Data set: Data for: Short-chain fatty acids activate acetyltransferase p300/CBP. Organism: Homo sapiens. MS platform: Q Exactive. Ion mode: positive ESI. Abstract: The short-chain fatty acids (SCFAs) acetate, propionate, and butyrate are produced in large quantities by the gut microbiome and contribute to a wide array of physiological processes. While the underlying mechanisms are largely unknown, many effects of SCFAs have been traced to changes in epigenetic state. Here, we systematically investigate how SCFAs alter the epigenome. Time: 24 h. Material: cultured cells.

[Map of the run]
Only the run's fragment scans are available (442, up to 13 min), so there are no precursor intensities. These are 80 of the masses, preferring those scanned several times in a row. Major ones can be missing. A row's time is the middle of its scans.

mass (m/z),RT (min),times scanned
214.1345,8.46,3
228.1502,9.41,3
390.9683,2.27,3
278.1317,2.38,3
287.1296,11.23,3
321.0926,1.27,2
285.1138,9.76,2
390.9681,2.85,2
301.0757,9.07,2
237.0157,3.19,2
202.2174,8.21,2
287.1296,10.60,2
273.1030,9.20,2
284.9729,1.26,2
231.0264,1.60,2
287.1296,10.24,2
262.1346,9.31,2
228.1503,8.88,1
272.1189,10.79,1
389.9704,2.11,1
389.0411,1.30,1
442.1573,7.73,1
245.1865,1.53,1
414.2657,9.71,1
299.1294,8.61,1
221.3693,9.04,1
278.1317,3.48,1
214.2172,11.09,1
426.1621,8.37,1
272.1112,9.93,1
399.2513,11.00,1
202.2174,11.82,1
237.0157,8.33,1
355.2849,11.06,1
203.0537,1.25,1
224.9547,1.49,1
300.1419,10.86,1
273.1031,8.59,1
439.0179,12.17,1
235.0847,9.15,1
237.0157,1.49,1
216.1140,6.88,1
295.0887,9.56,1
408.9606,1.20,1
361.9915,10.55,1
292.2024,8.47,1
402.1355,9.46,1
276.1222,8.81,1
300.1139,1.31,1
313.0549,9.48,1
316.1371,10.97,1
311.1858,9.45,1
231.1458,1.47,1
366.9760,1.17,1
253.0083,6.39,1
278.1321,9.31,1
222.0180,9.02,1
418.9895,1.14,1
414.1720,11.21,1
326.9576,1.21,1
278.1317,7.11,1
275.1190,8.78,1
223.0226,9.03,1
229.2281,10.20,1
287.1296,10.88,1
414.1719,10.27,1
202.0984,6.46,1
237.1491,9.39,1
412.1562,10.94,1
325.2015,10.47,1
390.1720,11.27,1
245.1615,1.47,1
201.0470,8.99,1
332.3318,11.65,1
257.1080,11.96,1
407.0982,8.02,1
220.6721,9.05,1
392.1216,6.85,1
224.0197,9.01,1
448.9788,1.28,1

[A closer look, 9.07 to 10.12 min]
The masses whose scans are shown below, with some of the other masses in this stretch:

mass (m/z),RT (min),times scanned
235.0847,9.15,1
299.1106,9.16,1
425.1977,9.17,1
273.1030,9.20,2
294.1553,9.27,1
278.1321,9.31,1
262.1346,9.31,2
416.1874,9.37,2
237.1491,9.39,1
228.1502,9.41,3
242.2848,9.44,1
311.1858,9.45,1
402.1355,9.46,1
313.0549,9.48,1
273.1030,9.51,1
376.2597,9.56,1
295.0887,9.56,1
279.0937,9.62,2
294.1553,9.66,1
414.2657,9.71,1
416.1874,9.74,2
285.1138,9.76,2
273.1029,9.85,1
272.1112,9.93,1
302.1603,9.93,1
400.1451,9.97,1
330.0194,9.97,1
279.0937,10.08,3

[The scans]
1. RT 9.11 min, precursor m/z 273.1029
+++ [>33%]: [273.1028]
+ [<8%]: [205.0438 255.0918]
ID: Ion C18H13N2O+, likely [M+H]+ of C18H12N2O; structure open. This scan alone may not settle the call.
Fragment ions:
- 273.1028 = precursor
- 255.0918 = C18H11N2+
Possible structures for C18H12N2O [M+H]+ (probability):
- 12% C#Cc1ccccc1NC(=O)c1ccc2ccccc2n1 (in silico)
- 88% not listed

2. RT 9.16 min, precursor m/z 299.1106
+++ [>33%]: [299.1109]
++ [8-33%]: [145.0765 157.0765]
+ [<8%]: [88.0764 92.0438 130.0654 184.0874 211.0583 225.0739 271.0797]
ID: Best ion formula, uncertain: C12H20NaO7+.

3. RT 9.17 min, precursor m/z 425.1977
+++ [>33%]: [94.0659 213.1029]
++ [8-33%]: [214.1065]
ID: Possibly a dimer of the ion at 213.1029. By mass alone: 94.0659 C6H8N+. No confident formula. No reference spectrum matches.

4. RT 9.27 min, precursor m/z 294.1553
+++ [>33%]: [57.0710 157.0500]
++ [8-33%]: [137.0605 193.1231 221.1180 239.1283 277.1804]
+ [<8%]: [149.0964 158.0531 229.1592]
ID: [M+NH4]+ of C12H20O7; best candidate, uncertain: Triethyl citrate, CCOC(=O)CC(O)(CC(=O)OCC)C(=O)OCC.
Fragment ions:
- 137.0605 = C8H9O2+
- 57.0710 = C4H9+
Possible structures for C12H20O7 [M+NH4]+ (probability):
- 64% Triethyl citrate, CCOC(=O)CC(O)(CC(=O)OCC)C(=O)OCC
- 36% not listed

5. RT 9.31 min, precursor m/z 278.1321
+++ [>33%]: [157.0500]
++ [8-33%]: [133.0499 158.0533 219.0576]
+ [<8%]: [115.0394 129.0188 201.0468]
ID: Likely Triethyl citrate, CCOC(=O)CC(O)(CC(=O)OCC)C(=O)OCC (C12H20O7, [M+H]+). The selected precursor is its M+1 isotope peak.

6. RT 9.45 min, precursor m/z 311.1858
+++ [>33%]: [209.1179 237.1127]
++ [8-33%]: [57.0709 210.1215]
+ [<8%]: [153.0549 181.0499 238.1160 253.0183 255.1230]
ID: Ion C17H27O5+, likely [M+H]+ of C17H26O5; structure open.
Fragment ions:
- 255.1230 = C13H19O5+
- 237.1127 = C13H17O4+
- 209.1179 = C12H17O3+
- 181.0499 = C9H9O4+
- 153.0549 = C8H9O3+
- 57.0709 = C4H9+

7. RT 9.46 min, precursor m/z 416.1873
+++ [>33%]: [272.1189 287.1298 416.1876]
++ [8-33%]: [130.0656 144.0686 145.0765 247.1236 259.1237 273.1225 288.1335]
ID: By mass alone: 145.0765 C9H9N2+, 130.0656 C9H8N+. No confident formula. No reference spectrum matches.

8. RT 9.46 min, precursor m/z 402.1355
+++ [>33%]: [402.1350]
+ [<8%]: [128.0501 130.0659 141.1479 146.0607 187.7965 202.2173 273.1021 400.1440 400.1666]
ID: By mass alone: 130.0659 C9H8N+, 128.0501 C9H6N+. No confident formula. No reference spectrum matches.

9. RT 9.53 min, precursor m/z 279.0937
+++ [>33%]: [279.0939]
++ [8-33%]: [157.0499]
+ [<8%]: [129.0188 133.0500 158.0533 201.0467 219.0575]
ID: Best ion formula, uncertain: C18H16OP+.

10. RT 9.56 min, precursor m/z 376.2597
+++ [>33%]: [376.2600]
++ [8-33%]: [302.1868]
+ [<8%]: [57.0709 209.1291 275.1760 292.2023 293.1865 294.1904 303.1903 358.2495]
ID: Likely CC(C)(C)C(=O)Nc1cc(NC(=O)C(C)(C)C)cc(NC(=O)C(C)(C)C)c1 (C21H33N3O3, [M+H]+). Likely class: Benzene and substituted derivatives.
Fragment ions:
- 376.2600 = precursor
- 358.2495 = C21H32N3O2+
- 302.1868 = C17H24N3O2+
- 293.1865 = C16H25N2O3+
- 292.2023 = C16H26N3O2+
- 275.1760 = C16H23N2O2+
- 209.1291 = C11H17N2O2+
- 57.0709 = C4H9+
Possible structures for C21H33N3O3 [M+H]+ (probability):
- 76% CC(C)(C)C(=O)Nc1cc(NC(=O)C(C)(C)C)cc(NC(=O)C(C)(C)C)c1
- 24% not listed

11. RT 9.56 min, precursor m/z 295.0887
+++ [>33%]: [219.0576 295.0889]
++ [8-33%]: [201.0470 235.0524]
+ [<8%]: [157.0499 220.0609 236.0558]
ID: Likely O=P(Oc1ccccc1)(c1ccccc1)c1ccccc1 (C18H15O2P, [M+H]+). Likely class: Benzene and substituted derivatives.
Fragment ions:
- 295.0889 = precursor
- 219.0576 = C12H12O2P+
Possible structures for C18H15O2P [M+H]+ (probability):
- 74% O=P(Oc1ccccc1)(c1ccccc1)c1ccccc1
- 26% not listed

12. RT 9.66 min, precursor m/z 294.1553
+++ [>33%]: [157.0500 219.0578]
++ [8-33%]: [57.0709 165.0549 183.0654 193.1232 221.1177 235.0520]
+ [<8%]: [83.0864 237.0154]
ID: Best ion formula, uncertain: C12H24NO7+.
Fragment ions:
- 183.0654 = C9H11O4+
- 165.0549 = C9H9O3+
- 83.0864 = C6H11+
- 57.0709 = C4H9+
Possible structures for C12H20O7 [M+NH4]+ (probability):
- 43% Triethyl citrate, CCOC(=O)CC(O)(CC(=O)OCC)C(=O)OCC
- 57% not listed

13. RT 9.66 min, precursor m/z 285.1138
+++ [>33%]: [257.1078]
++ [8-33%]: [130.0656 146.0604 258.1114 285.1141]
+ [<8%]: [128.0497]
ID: Best ion formula, uncertain: C18H13N4+.

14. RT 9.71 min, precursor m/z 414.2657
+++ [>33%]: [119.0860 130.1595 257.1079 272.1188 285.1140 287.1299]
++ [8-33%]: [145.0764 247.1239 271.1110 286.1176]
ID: By mass alone: 145.0764 C9H9N2+, 130.1595 C8H20N+, 119.0860 C9H11+. No confident formula. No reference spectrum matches.

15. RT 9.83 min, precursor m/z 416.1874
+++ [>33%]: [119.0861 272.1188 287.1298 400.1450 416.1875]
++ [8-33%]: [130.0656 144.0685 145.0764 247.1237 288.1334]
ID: By mass alone: 145.0764 C9H9N2+, 130.0656 C9H8N+, 119.0861 C9H11+. No confident formula. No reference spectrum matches.

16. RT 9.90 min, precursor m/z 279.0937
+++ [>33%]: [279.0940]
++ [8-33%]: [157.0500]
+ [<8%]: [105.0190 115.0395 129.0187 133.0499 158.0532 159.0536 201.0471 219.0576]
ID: Best ion formula, uncertain: C18H16OP+.

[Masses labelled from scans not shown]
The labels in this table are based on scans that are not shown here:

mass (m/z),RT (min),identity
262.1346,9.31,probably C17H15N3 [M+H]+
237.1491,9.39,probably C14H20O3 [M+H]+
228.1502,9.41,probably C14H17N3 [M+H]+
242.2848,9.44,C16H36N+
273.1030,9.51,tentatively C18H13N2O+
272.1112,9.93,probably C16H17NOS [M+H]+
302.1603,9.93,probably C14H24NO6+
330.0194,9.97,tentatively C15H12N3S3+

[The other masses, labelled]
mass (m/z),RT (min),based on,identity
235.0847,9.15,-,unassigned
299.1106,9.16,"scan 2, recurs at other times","tentatively C12H20NaO7+ (perhaps background, or a peak's tail)"
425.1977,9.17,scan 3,unassigned
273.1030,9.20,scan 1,probably C18H12N2O [M+H]+
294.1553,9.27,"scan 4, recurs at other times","tentatively Triethyl citrate, C12H20O7 [M+NH4]+, usually a lab contaminant (perhaps background, or a peak's tail)"
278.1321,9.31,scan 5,perhaps an isotope peak of C12H21O7+
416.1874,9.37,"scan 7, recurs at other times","unassigned (perhaps background, or a peak's tail)"
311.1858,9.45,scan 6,probably C17H26O5 [M+H]+
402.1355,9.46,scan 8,unassigned
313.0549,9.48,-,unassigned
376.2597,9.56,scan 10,"likely CC(C)(C)C(=O)Nc1cc(NC(=O)C(C)(C)C)cc(NC(=O)C(C)(C)C)c1, C21H33N3O3 [M+H]+, usually a lab contaminant"
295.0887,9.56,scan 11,"likely O=P(Oc1ccccc1)(c1ccccc1)c1ccccc1, C18H15O2P [M+H]+, usually a lab contaminant"
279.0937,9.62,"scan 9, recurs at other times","tentatively C18H16OP+ (perhaps background, or a peak's tail)"
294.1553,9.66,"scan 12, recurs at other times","tentatively C12H24NO7+ (perhaps background, or a peak's tail)"
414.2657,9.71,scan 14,unassigned
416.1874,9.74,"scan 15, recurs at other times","unassigned (perhaps background, or a peak's tail)"
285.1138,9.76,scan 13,tentatively C18H13N4+
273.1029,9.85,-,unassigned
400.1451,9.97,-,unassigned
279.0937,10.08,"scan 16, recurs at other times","tentatively C18H16OP+ (perhaps background, or a peak's tail)"